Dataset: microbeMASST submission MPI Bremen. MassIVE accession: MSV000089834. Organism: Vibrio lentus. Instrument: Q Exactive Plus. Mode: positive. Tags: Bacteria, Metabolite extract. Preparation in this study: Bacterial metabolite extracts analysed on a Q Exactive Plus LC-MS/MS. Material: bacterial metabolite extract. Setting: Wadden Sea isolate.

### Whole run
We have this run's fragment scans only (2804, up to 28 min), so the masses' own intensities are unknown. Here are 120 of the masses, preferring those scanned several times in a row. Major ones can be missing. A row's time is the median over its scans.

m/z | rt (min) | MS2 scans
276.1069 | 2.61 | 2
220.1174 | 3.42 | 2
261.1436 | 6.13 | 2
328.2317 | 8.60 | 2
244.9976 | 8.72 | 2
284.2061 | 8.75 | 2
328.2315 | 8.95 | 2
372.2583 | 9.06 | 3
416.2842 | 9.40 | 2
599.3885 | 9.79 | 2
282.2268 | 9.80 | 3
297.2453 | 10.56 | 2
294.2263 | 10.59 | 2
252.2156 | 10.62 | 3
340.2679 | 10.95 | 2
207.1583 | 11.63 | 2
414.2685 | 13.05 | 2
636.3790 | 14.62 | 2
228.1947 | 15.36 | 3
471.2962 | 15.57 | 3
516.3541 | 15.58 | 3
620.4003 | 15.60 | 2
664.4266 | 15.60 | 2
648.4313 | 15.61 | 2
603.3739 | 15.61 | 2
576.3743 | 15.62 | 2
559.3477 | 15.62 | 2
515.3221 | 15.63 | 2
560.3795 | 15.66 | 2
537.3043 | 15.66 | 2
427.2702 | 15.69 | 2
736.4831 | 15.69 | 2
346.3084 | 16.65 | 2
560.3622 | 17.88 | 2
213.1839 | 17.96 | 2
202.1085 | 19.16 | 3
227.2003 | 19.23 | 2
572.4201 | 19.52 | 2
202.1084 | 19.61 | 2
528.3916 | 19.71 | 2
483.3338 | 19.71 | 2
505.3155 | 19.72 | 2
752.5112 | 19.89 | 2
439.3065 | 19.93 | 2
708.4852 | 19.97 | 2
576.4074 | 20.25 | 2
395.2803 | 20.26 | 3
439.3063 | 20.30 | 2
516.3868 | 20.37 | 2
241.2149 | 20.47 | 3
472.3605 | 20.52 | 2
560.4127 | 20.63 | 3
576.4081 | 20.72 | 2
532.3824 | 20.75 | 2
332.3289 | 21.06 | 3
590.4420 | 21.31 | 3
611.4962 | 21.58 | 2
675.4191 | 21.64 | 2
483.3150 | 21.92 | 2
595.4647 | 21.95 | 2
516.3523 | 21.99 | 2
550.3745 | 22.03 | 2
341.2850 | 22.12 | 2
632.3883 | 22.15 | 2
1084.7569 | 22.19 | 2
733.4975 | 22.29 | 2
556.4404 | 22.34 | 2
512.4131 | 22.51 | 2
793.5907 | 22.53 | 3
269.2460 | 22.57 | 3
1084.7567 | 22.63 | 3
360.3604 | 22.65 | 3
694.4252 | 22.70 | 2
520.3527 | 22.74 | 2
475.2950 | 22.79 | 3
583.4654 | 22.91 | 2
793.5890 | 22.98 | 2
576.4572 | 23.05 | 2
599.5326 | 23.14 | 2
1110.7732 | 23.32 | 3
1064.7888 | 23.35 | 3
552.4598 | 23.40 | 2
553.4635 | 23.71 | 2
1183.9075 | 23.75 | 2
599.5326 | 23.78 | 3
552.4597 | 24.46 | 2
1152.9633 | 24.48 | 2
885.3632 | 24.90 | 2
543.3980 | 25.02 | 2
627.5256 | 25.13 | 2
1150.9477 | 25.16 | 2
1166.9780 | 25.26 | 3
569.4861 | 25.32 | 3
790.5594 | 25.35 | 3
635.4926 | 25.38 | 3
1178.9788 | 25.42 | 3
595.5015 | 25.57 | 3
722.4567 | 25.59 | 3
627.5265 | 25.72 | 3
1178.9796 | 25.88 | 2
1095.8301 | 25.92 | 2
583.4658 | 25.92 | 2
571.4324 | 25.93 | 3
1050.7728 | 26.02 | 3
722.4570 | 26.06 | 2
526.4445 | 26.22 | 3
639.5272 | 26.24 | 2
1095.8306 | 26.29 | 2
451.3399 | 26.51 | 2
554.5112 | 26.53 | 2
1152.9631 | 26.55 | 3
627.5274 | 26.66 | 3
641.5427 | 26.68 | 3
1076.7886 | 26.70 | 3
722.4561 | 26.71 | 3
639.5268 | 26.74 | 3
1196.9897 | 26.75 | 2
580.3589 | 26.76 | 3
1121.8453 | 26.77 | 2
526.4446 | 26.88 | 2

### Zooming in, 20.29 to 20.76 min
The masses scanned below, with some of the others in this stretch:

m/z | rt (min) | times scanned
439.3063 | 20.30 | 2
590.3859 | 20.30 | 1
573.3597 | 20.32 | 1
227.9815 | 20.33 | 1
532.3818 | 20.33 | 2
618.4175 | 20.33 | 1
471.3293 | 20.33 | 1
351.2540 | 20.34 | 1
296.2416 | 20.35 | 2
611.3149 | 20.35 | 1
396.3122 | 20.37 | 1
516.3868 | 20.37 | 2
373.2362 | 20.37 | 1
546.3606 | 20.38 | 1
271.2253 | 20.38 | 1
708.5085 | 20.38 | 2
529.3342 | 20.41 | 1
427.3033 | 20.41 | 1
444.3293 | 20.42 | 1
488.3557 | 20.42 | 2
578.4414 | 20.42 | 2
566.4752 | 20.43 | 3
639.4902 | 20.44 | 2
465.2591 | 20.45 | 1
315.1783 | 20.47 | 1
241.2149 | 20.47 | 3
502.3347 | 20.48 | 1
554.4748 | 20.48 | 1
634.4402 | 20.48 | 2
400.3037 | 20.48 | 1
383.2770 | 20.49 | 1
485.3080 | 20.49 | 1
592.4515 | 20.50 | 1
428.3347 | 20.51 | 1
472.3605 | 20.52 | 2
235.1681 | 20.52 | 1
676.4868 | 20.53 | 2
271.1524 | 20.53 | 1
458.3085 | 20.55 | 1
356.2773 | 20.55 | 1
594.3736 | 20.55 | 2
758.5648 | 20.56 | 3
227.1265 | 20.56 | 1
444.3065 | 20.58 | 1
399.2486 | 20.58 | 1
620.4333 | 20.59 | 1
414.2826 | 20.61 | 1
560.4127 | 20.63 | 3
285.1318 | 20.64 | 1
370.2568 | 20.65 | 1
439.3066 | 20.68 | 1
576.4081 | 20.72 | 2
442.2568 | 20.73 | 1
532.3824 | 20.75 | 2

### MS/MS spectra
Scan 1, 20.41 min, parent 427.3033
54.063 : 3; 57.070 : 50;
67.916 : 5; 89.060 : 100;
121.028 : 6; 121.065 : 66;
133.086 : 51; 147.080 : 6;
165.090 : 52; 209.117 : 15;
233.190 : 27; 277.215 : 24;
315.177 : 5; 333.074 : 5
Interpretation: [M+H]+ of C24H42O6; best candidate, uncertain: CC(C)(C)CC(C)(C)c1ccc(OCCOCCOCCOCCOCCO)cc1. Estimated probability 0.68. Likely class: Benzene and substituted derivatives.
Peak formulas, by exact mass: 57.070: C4H9+ | 121.028: C7H5O2+ | 121.065: C8H9O+ | 147.080: C10H11O+ | 165.090: C10H13O2+ | 209.117: C12H17O3+ | 233.190: C16H25O+ loss of C8H18O5 | 277.215: C18H29O2+ loss of C6H14O4
Candidates for C24H42O6 [M+H]+, with the chance of each: CC(C)(C)CC(C)(C)c1ccc(OCCOCCOCCOCCOCCO)cc1, p=0.68 | something else, p=0.32

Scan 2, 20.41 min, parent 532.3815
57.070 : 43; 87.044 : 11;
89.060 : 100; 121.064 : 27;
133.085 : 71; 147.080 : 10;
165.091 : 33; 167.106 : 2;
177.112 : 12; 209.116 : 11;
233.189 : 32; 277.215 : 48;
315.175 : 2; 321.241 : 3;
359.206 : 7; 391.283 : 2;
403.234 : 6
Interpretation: Likely CC(C)(C)CC(C)(C)c1ccc(OCCOCCOCCOCCOCCOCCOCCO)cc1 (C28H50O8, [M+NH4]+). Estimated probability 0.78. Likely class: Benzene and substituted derivatives.
Peak formulas, by exact mass: 57.070: C4H9+ | 87.044: C4H7O2+ | 121.064: C8H9O+ | 147.080: C10H11O+ | 165.091: C10H13O2+ | 233.189: C16H25O+ | 277.215: C18H29O2+ | 359.206: C18H31O7+ loss of C10H23NO
Candidates for C28H50O8 [M+NH4]+, with the chance of each: CC(C)(C)CC(C)(C)c1ccc(OCCOCCOCCOCCOCCOCCOCCO)cc1, p=0.78 | something else, p=0.22

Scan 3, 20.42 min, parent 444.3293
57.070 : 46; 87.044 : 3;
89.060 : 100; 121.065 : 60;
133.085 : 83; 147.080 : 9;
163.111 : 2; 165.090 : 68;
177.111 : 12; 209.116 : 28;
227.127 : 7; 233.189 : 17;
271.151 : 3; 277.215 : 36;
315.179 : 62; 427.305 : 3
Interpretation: Comes out with scan 1, and the two masses fit one molecule, C24H42O6, as [M+H]+ there and [M+NH4]+ here. Likely CC(C)(C)CC(C)(C)c1ccc(OCCOCCOCCOCCOCCO)cc1 (C24H42O6, [M+NH4]+). Estimated probability 0.77. Likely class: Benzene and substituted derivatives.
Peak formulas, by exact mass: 57.070: C4H9+ | 121.065: C8H9O+ | 147.080: C10H11O+ | 165.090: C10H13O2+ | 209.116: C12H17O3+ | 227.127: C12H19O4+ | 233.189: C16H25O+ | 315.179: C16H27O6+ loss of C8H19N
Candidates for C24H42O6 [M+NH4]+, with the chance of each: CC(C)(C)CC(C)(C)c1ccc(OCCOCCOCCOCCOCCO)cc1, p=0.77 | something else, p=0.23

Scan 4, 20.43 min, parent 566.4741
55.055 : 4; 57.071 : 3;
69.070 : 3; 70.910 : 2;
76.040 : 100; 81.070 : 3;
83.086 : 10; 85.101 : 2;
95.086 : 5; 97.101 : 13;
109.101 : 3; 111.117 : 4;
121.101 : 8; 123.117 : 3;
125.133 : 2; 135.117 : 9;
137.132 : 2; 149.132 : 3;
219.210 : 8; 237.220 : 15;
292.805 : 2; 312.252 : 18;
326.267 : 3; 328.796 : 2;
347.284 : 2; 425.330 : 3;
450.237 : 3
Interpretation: Tentatively 2-[8-[(Z)-hexadec-9-enoyl]oxyhexadecanoylamino]acetic acid, CCCCCCC=CCCCCCCCC(=O)OC(CCCCCCCC)CCCCCCC(=O)NCC(=O)O or a related isomer (C34H63NO5, [M+H]+). Estimated probability 0.53. Likely class: Carboxylic acids and derivatives.
Peak formulas, by exact mass: 76.040: C2H6NO2+ | 83.086: C6H11+ | 95.086: C7H11+ | 97.101: C7H13+ | 111.117: C8H15+ | 121.101: C9H13+ | 135.117: C10H15+ | 219.210: C16H27+ | 312.252: C18H34NO3+
Candidates for C34H63NO5 [M+H]+, with the chance of each: 2-[8-[(Z)-hexadec-9-enoyl]oxyhexadecanoylamino]acetic acid, CCCCCCC=CCCCCCCCC(=O)OC(CCCCCCCC)CCCCCCC(=O)NCC(=O)O, p=0.24 | CCCCCCC=CCCCCCCCC(=O)OC(CCCCCCC)CCCCCCCC(=O)NCC(=O)O (in silico), p=0.04 | CCCCCC=CCCCCCCCC(=O)OC(CCCCCCCC)CCCCCCCC(=O)NCC(=O)O, p=0.03 | something else, p=0.69

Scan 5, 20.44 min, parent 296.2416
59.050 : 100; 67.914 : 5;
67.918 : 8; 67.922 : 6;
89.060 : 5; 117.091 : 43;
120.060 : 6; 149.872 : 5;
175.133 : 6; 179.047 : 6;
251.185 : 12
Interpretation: Ion formula probably C14H34NO5+. Estimated probability 0.71.
Peak formulas, by exact mass: 59.050: C3H7O+ | 89.060: C4H9O2+ | 117.091: C6H13O2+ | 251.185: C12H27O5+ loss of C2H7N
Candidates for C14H30O5 [M+NH4]+, with the chance of each: CCOCC(C)OCC(C)OCC(C)OCC(C)O, p=0.27 | 2-[2-[2-(2-ethoxypropoxy)propoxy]propoxy]propan-1-ol, CCOC(C)COC(C)COC(C)COC(C)CO, p=0.08 | CCOCCCOCCCOCCCOCCCO (in silico), p=0.03 | something else, p=0.62

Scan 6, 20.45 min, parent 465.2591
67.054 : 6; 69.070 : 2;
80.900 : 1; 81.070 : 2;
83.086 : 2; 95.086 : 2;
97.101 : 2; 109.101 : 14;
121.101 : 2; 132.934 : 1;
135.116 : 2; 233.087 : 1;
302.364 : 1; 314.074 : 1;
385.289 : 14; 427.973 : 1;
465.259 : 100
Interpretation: Comes out with scan 3, and together they fit one molecule, C24H42O6, as [M+NH4]+ there and [M+K]+ here. So this ion is probably C24H42KO6+.
Peak formulas, by exact mass: 67.054: C5H7+ | 69.070: C5H9+ | 81.070: C6H9+ | 83.086: C6H11+ | 95.086: C7H11+ | 97.101: C7H13+ | 109.101: C8H13+ | 121.101: C9H13+ | 135.116: C10H15+ | 465.259: C24H42KO6+ precursor

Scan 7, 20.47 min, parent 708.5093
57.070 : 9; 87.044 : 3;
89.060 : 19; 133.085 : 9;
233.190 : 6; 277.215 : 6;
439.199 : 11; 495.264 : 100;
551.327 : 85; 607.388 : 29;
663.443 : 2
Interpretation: Fragments with one fitting formula: 133.085 C6H13O3+, 89.060 C4H9O2+. Commonly read as 89.060 (polyethylene glycol unit), though other structures fit.

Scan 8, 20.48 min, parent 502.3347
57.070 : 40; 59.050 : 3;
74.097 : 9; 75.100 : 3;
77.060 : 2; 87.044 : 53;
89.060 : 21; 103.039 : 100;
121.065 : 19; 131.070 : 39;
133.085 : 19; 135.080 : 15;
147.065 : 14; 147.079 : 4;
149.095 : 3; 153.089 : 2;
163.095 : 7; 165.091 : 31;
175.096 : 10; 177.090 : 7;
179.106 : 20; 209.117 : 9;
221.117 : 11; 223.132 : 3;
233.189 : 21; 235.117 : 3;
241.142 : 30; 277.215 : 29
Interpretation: [M+NH4]+ of C26H44O8; best candidate, uncertain: CC(C)(C)CC(C)(C)c1ccc(OCCOCCOCCOCCOCCOCC(=O)O)cc1. Estimated probability 0.57.
Peak formulas, by exact mass: 57.070: C4H9+ | 87.044: C4H7O2+ | 89.060: C4H9O2+ | 103.039: C4H7O3+ | 121.065: C8H9O+ | 131.070: C6H11O3+ | 133.085: C6H13O3+ | 135.080: C9H11O+ | 147.065: C6H11O4+ | 147.079: C10H11O+ | 163.095: C7H15O4+ | 165.091: C10H13O2+ | 175.096: C8H15O4+ | 177.090: C11H13O2+ | 179.106: C11H15O2+ | 209.117: C12H17O3+ | 221.117: C13H17O3+ | 233.189: C16H25O+ | 241.142: C13H21O4+ | 277.215: C18H29O2+
Candidates for C26H44O8 [M+NH4]+, with the chance of each: CC(C)(C)CC(C)(C)c1ccc(OCCOCCOCCOCCOCCOCC(=O)O)cc1, p=0.57 | CCCCCCCCc1ccc(OCCOCCOCCOCCOCCOCC(=O)O)cc1, p=0.12 | CCCCCC(C)(C)c1ccc(OCCOCCOCCOCCOCCOCC(=O)O)cc1, p=0.03 | something else, p=0.28

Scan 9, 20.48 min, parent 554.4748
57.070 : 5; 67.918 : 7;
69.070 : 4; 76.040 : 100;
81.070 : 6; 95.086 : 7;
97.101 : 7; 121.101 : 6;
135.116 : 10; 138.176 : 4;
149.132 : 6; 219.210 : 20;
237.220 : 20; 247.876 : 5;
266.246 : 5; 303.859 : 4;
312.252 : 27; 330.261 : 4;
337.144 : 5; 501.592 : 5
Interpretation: Tentatively CC(C)CCCCCCCCCCCC(=O)OC(CCCCCCCCCCC(C)C)CC(=O)NCC(=O)O or a related isomer (C33H63NO5, [M+H]+). Estimated probability 0.52. Likely class: Carboxylic acids and derivatives.
Peak formulas, by exact mass: 57.070: C4H9+ | 69.070: C5H9+ | 76.040: C2H6NO2+ | 81.070: C6H9+ | 95.086: C7H11+ | 97.101: C7H13+ | 121.101: C9H13+ | 135.116: C10H15+ | 149.132: C11H17+ | 219.210: C16H27+ | 237.220: C16H29O+ | 312.252: C18H34NO3+
Candidates for C33H63NO5 [M+H]+, with the chance of each: CC(C)CCCCCCCCCCCC(=O)OC(CCCCCCCCCCC(C)C)CC(=O)NCC(=O)O, p=0.09 | Topostin B-553, CCCCCCCCCCCCCC(CC(=O)NCC(=O)O)OC(=O)CCCCCCCCCCCC(C)C, p=0.09 | something else, p=0.82

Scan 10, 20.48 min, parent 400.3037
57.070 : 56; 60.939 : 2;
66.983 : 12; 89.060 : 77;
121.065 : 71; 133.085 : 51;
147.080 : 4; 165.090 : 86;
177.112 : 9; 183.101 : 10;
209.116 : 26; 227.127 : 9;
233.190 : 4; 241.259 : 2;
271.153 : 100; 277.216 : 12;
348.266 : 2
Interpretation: Likely Triton X-45(n=4), CC(C)(C)CC(C)(C)c1ccc(OCCOCCOCCOCCO)cc1 (C22H38O5, [M+NH4]+). Estimated probability 0.79. Likely class: Benzene and substituted derivatives.
Peak formulas, by exact mass: 57.070: C4H9+ | 121.065: C8H9O+ | 147.080: C10H11O+ | 165.090: C10H13O2+ | 183.101: C10H15O3+ | 227.127: C12H19O4+ loss of C10H23NO | 271.153: C14H23O5+ loss of C8H19N
Candidates for C22H38O5 [M+NH4]+, with the chance of each: Triton X-45(n=4), CC(C)(C)CC(C)(C)c1ccc(OCCOCCOCCOCCO)cc1, p=0.79 | something else, p=0.21

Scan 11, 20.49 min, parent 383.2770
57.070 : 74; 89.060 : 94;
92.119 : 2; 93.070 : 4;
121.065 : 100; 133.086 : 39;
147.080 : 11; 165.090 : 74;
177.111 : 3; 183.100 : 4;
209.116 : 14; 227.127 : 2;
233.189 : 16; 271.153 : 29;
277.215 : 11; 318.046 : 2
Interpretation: Appears at about the same time as scan 10, and the two masses fit one molecule, C22H38O5, as [M+NH4]+ there and [M+H]+ here. Likely Triton X-45(n=4), CC(C)(C)CC(C)(C)c1ccc(OCCOCCOCCOCCO)cc1 (C22H38O5, [M+H]+). Estimated probability 0.77. Likely class: Benzene and substituted derivatives.
Peak formulas, by exact mass: 57.070: C4H9+ | 121.065: C8H9O+ | 147.080: C10H11O+ | 165.090: C10H13O2+ | 209.116: C12H17O3+ loss of C10H22O2 | 277.215: C18H29O2+ loss of C4H10O3
Candidates for C22H38O5 [M+H]+, with the chance of each: Triton X-45(n=4), CC(C)(C)CC(C)(C)c1ccc(OCCOCCOCCOCCO)cc1, p=0.77 | something else, p=0.23

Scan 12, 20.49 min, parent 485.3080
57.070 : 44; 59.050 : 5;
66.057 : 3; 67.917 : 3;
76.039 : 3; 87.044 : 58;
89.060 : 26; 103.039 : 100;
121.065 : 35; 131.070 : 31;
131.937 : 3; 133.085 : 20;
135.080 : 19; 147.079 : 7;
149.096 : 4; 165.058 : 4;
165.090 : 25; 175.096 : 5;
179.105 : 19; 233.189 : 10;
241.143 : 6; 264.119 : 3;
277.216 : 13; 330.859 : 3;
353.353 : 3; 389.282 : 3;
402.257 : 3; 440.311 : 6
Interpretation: Appears at about the same time as scan 8, and the two masses fit one molecule, C26H44O8, as [M+NH4]+ there and [M+H]+ here. Without that clue: Tentatively CCCCCCCCc1ccc(OCCOCCOCCOCCOCCOCC(=O)O)cc1 or a related isomer (C26H44O8, [M+H]+). Estimated probability 0.51.
Peak formulas, by exact mass: 57.070: C4H9+ | 59.050: C3H7O+ | 87.044: C4H7O2+ | 89.060: C4H9O2+ | 103.039: C4H7O3+ | 121.065: C8H9O+ | 131.070: C6H11O3+ | 133.085: C6H13O3+ | 135.080: C9H11O+ | 147.079: C10H11O+ | 149.096: C10H13O+ | 165.090: C10H13O2+ | 175.096: C8H15O4+ | 233.189: C16H25O+ | 241.143: C13H21O4+ | 277.216: C18H29O2+

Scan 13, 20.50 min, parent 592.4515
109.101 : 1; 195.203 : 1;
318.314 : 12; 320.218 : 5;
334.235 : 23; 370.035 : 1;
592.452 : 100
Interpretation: Ion C33H63NNaO6+, likely [M+Na]+ of C33H63NO6; structure open. Another ion of the same compound would help confirm this. Estimated probability 0.75.
Peak formulas, by exact mass: 109.101: C8H13+ | 318.314: C20H41NNa+ | 320.218: C17H31NNaO3+ | 334.235: C18H33NNaO3+ | 592.452: C33H63NNaO6+ precursor

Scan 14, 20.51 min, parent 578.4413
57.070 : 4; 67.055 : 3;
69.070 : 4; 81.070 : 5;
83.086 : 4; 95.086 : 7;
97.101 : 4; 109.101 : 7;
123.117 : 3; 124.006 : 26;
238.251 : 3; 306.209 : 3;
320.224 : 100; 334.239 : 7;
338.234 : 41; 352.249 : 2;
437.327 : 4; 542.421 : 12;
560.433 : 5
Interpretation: Ion C31H64NO6S+, likely [M+H]+ of C31H63NO6S; structure open. Estimated probability 0.99. Likely class: Fatty Acyls.
Peak formulas, by exact mass: 57.070: C4H9+ | 81.070: C6H9+ | 95.086: C7H11+ | 109.101: C8H13+ | 124.006: C2H6NO3S+ | 320.224: C16H34NO3S+ | 334.239: C17H36NO3S+ | 338.234: C16H36NO4S+ | 437.327: C23H49O5S+ loss of C8H15NO | 560.433: C31H62NO5S+ loss of H2O
Candidates for C31H63NO6S [M+H]+, with the chance of each: CCCCCCCCCCCCCC(O)C(=O)NC(CS(=O)(=O)O)C(O)CCCCCCCCCCCCC, p=0.12 | CC(C)CCCCCCCCCCC(O)C(=O)NC(CS(=O)(=O)O)C(O)CCCCCCCCCCC(C)C (in silico), p=0.08 | something else, p=0.80

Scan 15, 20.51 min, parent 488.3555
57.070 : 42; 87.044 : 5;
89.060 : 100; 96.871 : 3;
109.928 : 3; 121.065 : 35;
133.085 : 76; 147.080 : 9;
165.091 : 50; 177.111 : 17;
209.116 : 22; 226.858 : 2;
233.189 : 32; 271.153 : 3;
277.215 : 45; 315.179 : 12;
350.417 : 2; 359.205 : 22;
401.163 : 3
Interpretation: Likely CC(C)(C)CC(C)(C)c1ccc(OCCOCCOCCOCCOCCOCCO)cc1 (C26H46O7, [M+NH4]+). Estimated probability 0.77. Likely class: Benzene and substituted derivatives.
Peak formulas, by exact mass: 57.070: C4H9+ | 87.044: C4H7O2+ | 121.065: C8H9O+ | 147.080: C10H11O+ | 165.091: C10H13O2+ | 209.116: C12H17O3+ | 233.189: C16H25O+ | 315.179: C16H27O6+ loss of C10H23NO | 359.205: C18H31O7+ loss of C8H19N
Candidates for C26H46O7 [M+NH4]+, with the chance of each: CC(C)(C)CC(C)(C)c1ccc(OCCOCCOCCOCCOCCOCCO)cc1, p=0.77 | something else, p=0.23

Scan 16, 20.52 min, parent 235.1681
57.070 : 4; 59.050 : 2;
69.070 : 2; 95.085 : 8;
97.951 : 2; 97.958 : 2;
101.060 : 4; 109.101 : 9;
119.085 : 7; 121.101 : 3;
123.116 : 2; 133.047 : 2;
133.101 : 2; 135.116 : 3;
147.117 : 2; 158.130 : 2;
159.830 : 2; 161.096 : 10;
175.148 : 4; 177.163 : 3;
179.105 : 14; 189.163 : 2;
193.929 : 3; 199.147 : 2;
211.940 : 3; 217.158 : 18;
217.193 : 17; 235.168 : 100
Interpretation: Ion C15H23O2+, likely [M+H]+ of C15H22O2; structure open. Estimated probability 0.86.
Peak formulas, by exact mass: 57.070: C4H9+ loss of C11H14O2 | 59.050: C3H7O+ loss of C12H16O | 69.070: C5H9+ loss of C10H14O2 | 95.085: C7H11+ loss of C8H12O2 | 101.060: C5H9O2+ loss of C10H14 | 109.101: C8H13+ loss of C7H10O2 | 119.085: C9H11+ loss of C6H12O2 | 121.101: C9H13+ loss of C6H10O2 | 123.116: C9H15+ loss of C6H8O2 | 133.101: C10H13+ loss of C5H10O2 | 135.116: C10H15+ loss of C5H8O2 | 147.117: C11H15+ loss of C4H8O2 | 161.096: C11H13O+ loss of C4H10O | 175.148: C13H19+ loss of C2H4O2 | 177.163: C13H21+ loss of C2H2O2 | 179.105: C11H15O2+ loss of C4H8 | 189.163: C14H21+ loss of CH2O2 | 199.147: C15H19+ loss of 2 H2O | 217.158: C15H21O+ loss of H2O | 235.168: C15H23O2+ precursor

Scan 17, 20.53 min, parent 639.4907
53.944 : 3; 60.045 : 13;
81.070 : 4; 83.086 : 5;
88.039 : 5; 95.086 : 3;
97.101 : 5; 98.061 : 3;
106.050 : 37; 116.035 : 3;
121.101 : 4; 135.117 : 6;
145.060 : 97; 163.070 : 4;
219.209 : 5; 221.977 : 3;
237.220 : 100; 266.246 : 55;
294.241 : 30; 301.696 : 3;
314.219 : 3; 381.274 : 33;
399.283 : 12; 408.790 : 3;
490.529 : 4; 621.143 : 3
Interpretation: Ion C36H67N2O7+, likely [M+H]+ of C36H66N2O7; structure open. Estimated probability 0.99. Likely class: Carboxylic acids and derivatives.
Peak formulas, by exact mass: 60.045: C2H6NO+ | 83.086: C6H11+ | 88.039: C3H6NO2+ | 97.101: C7H13+ | 106.050: C3H8NO3+ | 135.117: C10H15+ | 145.060: C5H9N2O3+ | 237.220: C16H29O+ | 266.246: C17H32NO+ | 294.241: C18H32NO2+ | 381.274: C21H37N2O4+

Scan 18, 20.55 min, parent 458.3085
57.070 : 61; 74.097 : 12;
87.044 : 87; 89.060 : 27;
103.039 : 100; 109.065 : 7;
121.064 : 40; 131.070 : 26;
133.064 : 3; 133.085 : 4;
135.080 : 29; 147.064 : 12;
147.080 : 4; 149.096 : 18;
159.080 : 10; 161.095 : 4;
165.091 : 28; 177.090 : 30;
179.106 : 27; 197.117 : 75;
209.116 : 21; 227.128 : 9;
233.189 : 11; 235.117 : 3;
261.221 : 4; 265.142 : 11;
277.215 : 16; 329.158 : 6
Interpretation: Ion C24H44NO7+, likely [M+NH4]+ of C24H40O7; structure open. Estimated probability 0.81.
Peak formulas, by exact mass: 57.070: C4H9+ | 87.044: C4H7O2+ | 103.039: C4H7O3+ | 109.065: C7H9O+ | 121.064: C8H9O+ | 131.070: C6H11O3+ | 135.080: C9H11O+ | 147.064: C6H11O4+ | 147.080: C10H11O+ | 149.096: C10H13O+ | 159.080: C11H11O+ | 165.091: C10H13O2+ | 177.090: C11H13O2+ | 179.106: C11H15O2+ | 197.117: C11H17O3+ | 209.116: C12H17O3+ | 227.128: C12H19O4+ | 233.189: C16H25O+ | 261.221: C18H29O+ loss of C6H15NO6 | 329.158: C16H25O7+ loss of C8H19N
Candidates for C24H40O7 [M+NH4]+, with the chance of each: CC(C)(C)CC(C)(C)c1ccc(OCCOCCOCCOCCOCC(=O)O)cc1 (in silico), p=0.12 | CCCCCC(C)(C)c1ccc(OCCOCCOCCOCCOCC(=O)O)cc1, p=0.10 | something else, p=0.78

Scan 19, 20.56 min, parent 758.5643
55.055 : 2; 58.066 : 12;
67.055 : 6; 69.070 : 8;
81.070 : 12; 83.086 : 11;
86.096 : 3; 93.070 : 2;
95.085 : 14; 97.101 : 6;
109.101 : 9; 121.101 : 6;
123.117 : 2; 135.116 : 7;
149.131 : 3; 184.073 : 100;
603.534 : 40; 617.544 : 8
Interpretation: The ion is C42H81NO8P+. Estimated probability 0.98. Likely class: Glycerophospholipids.
Peak formulas, by exact mass: 58.066: C3H8N+ | 67.055: C5H7+ | 69.070: C5H9+ | 81.070: C6H9+ | 83.086: C6H11+ | 95.085: C7H11+ | 97.101: C7H13+ | 109.101: C8H13+ | 121.101: C9H13+ | 135.116: C10H15+ | 184.073: C5H15NO4P+ | 603.534: C39H71O4+ loss of C3H10NO4P

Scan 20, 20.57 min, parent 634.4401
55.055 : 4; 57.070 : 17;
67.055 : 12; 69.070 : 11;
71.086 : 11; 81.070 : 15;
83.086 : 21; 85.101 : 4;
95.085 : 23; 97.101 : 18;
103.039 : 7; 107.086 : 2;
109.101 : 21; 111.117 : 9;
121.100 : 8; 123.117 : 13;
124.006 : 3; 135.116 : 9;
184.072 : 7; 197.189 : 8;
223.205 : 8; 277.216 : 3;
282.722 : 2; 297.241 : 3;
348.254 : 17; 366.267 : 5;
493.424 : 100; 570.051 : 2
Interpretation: The ion is C33H65NO8P+. Estimated probability 0.99. Likely class: Glycerophospholipids.
Peak formulas, by exact mass: 57.070: C4H9+ | 67.055: C5H7+ | 69.070: C5H9+ | 71.086: C5H11+ | 81.070: C6H9+ | 83.086: C6H11+ | 95.085: C7H11+ | 97.101: C7H13+ | 103.039: C4H7O3+ | 109.101: C8H13+ | 111.117: C8H15+ | 121.100: C9H13+ | 123.117: C9H15+ | 135.116: C10H15+ | 184.072: C5H15NO4P+ | 223.205: C15H27O+ | 493.424: C31H57O4+ loss of C2H8NO4P

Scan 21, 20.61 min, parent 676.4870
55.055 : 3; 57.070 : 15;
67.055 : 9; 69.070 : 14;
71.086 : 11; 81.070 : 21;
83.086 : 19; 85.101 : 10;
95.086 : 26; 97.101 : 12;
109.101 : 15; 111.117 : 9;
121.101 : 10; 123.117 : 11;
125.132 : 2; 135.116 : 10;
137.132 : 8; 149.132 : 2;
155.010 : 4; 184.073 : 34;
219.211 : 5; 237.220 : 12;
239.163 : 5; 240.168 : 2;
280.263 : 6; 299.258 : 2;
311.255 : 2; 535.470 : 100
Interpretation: The ion is C36H71NO8P+. Estimated probability 1.00. Likely class: Glycerophospholipids.
Peak formulas, by exact mass: 57.070: C4H9+ | 67.055: C5H7+ | 69.070: C5H9+ | 71.086: C5H11+ | 81.070: C6H9+ | 83.086: C6H11+ | 85.101: C6H13+ | 95.086: C7H11+ | 97.101: C7H13+ | 109.101: C8H13+ | 111.117: C8H15+ | 121.101: C9H13+ | 123.117: C9H15+ | 135.116: C10H15+ | 137.132: C10H17+ | 155.010: C3H8O5P+ | 184.073: C5H15NO4P+ | 219.211: C16H27+ | 280.263: C18H34NO+ | 535.470: C34H63O4+ loss of C2H8NO4P

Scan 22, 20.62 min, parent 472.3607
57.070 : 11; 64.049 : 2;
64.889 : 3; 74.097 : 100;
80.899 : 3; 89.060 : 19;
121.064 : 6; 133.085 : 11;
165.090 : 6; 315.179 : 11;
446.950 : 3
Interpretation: Ion formula probably C26H50NO6+. Estimated probability 0.78.
Peak formulas, by exact mass: 57.070: C4H9+ | 121.064: C8H9O+ | 165.090: C10H13O2+ | 315.179: C16H27O6+ loss of C10H23N

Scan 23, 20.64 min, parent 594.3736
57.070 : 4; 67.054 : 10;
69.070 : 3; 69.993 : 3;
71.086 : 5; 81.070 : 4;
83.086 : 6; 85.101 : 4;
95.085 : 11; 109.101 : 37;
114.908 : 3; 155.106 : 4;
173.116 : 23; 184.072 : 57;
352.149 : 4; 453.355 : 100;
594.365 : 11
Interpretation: The ion is C29H57NO9P+. Estimated probability 1.00. Likely class: Glycerophospholipids.
Peak formulas, by exact mass: 67.054: C5H7+ | 71.086: C5H11+ | 81.070: C6H9+ | 83.086: C6H11+ | 95.085: C7H11+ | 109.101: C8H13+ | 155.106: C9H15O2+ | 173.116: C9H17O3+ | 184.072: C5H15NO4P+ | 453.355: C27H49O5+ loss of C2H8NO4P

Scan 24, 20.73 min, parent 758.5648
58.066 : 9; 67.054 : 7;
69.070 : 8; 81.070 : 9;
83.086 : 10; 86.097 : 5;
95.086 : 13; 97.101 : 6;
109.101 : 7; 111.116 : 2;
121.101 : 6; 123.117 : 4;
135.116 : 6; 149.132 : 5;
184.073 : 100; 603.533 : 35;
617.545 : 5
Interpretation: PC 34:2, C42H80NO8P, [M+H]+; phosphatidylcholine by its class-specific fragments.
Peak formulas, by exact mass: 58.066: C3H8N+ | 67.054: C5H7+ | 69.070: C5H9+ | 81.070: C6H9+ | 83.086: C6H11+ | 86.097: C5H12N+ | 95.086: C7H11+ | 97.101: C7H13+ | 109.101: C8H13+ | 121.101: C9H13+ | 123.117: C9H15+ | 135.116: C10H15+ | 149.132: C11H17+ | 184.073: C5H15NO4P+ | 603.533: C39H71O4+ loss of C3H10NO4P

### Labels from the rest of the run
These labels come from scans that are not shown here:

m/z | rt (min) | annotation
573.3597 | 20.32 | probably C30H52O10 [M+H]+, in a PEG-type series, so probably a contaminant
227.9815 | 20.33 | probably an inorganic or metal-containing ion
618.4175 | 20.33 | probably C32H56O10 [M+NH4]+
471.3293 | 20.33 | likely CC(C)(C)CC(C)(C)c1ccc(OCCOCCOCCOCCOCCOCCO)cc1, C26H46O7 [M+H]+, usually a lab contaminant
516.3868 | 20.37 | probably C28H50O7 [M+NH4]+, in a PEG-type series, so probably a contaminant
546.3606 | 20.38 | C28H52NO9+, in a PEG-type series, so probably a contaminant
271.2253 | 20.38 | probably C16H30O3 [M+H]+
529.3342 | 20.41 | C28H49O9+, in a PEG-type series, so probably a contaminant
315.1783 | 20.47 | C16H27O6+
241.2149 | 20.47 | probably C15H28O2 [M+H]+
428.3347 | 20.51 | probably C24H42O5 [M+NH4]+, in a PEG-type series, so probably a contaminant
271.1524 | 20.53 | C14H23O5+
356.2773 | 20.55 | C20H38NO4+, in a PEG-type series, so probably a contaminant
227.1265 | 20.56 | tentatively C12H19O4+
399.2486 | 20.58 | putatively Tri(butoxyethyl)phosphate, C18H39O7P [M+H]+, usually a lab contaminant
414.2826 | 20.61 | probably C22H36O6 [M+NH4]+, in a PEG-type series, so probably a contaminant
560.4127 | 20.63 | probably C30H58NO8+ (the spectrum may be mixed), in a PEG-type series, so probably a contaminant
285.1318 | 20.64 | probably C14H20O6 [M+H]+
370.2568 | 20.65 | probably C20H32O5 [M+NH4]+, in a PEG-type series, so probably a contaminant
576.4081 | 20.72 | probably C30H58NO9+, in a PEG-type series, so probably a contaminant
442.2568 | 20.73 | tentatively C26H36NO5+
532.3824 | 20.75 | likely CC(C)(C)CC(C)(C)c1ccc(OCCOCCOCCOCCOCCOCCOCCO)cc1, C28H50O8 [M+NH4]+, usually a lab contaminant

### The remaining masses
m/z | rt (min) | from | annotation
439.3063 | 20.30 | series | probably a PEG-type polymer or detergent, one of a series 44.026 Da apart in neutral mass
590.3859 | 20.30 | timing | probably [M+NH4]+ of the molecule that gives 573.3597 (C30H52O10), in a PEG-type series, so probably a contaminant
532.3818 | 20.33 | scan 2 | likely CC(C)(C)CC(C)(C)c1ccc(OCCOCCOCCOCCOCCOCCOCCO)cc1, C28H50O8 [M+NH4]+, usually a lab contaminant
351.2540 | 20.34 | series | probably a PEG-type polymer or detergent, one of a series 44.026 Da apart in neutral mass
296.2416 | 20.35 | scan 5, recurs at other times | tentatively C14H34NO5+ (perhaps background, or a peak's tail)
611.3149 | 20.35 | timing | probably [M+K]+ of the molecule that gives 573.3597 (C30H52O10), in a PEG-type series, so probably a contaminant
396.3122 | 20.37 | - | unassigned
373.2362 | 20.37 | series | probably a PEG-type polymer or detergent, one of a series 44.026 Da apart in neutral mass
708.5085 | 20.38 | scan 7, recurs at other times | unassigned (perhaps background, or a peak's tail)
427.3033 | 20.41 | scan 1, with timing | probably [M+H]+ of the molecule that gives 444.3293 (likely CC(C)(C)CC(C)(C)c1ccc(OCCOCCOCCOCCOCCO)cc1), usually a lab contaminant
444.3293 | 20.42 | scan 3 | likely CC(C)(C)CC(C)(C)c1ccc(OCCOCCOCCOCCOCCO)cc1, C24H42O6 [M+NH4]+, usually a lab contaminant
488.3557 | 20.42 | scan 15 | likely CC(C)(C)CC(C)(C)c1ccc(OCCOCCOCCOCCOCCOCCO)cc1, C26H46O7 [M+NH4]+, usually a lab contaminant
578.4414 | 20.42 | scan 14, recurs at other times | probably C31H63NO6S [M+H]+ (perhaps background, or a peak's tail)
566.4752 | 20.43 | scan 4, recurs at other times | tentatively 2-[8-[(Z)-hexadec-9-enoyl]oxyhexadecanoylamino]acetic acid or an isomer, C34H63NO5 [M+H]+ (perhaps background, or a peak's tail)
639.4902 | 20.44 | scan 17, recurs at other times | probably C36H66N2O7 [M+H]+ (perhaps background, or a peak's tail)
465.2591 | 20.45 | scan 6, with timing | probably [M+K]+ of the molecule that gives 444.3293 (likely CC(C)(C)CC(C)(C)c1ccc(OCCOCCOCCOCCOCCO)cc1), usually a lab contaminant
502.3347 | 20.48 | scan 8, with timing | tentatively CC(C)(C)CC(C)(C)c1ccc(OCCOCCOCCOCCOCCOCC(=O)O)cc1, C26H44O8 [M+NH4]+, usually a lab contaminant, though it may just be [M+NH4]+ of the molecule that gives 485.3080 (tentatively CCCCCCCCc1ccc(OCCOCCOCCOCCOCCOCC(=O)O)cc1 or an isomer), usually a lab contaminant
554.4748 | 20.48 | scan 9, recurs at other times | tentatively CC(C)CCCCCCCCCCCC(=O)OC(CCCCCCCCCCC(C)C)CC(=O)NCC(=O)O or an isomer, C33H63NO5 [M+H]+ (perhaps background, or a peak's tail)
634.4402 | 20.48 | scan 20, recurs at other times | C33H65NO8P+ (perhaps background, or a peak's tail)
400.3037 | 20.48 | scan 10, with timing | probably [M+NH4]+ of the molecule that gives 383.2770 (likely Triton X-45(n=4)), usually a lab contaminant
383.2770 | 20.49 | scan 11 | likely Triton X-45(n=4), C22H38O5 [M+H]+, usually a lab contaminant
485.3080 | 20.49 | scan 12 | tentatively CCCCCCCCc1ccc(OCCOCCOCCOCCOCCOCC(=O)O)cc1 or an isomer, C26H44O8 [M+H]+, usually a lab contaminant
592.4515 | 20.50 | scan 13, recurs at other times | probably C33H63NO6 [M+Na]+ (perhaps background, or a peak's tail)
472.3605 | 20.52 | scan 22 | tentatively C26H50NO6+, in a PEG-type series, so probably a contaminant
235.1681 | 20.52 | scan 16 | probably C15H22O2 [M+H]+
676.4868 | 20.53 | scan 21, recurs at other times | C36H71NO8P+ (perhaps background, or a peak's tail)
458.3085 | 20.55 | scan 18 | probably C24H40O7 [M+NH4]+, in a PEG-type series, so probably a contaminant
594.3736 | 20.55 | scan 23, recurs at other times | C29H57NO9P+ (perhaps background, or a peak's tail)
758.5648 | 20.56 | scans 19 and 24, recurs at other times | PC 34:2, C42H80NO8P [M+H]+ (perhaps background, or a peak's tail)
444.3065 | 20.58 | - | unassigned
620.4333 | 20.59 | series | probably a PEG-type polymer or detergent, one of a series 44.026 Da apart in neutral mass
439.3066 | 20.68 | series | probably a PEG-type polymer or detergent, one of a series 44.026 Da apart in neutral mass

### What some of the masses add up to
- At 20.32 min, 3 masses probably come from one molecule, C30H52O10, in a PEG-type series, so probably a contaminant: 573.3597 [M+H]+, 590.3859 [M+NH4]+ and 611.3149 [M+K]+.
- At 20.42 min, 3 masses probably come from one molecule, likely CC(C)(C)CC(C)(C)c1ccc(OCCOCCOCCOCCOCCO)cc1 (C24H42O6), usually a lab contaminant: 444.3293 [M+NH4]+, 427.3033 [M+H]+ and 465.2591 [M+K]+.
- At 20.49 min, 2 masses probably come from one molecule, likely Triton X-45(n=4) (C22H38O5), usually a lab contaminant: 383.2770 [M+H]+ and 400.3037 [M+NH4]+.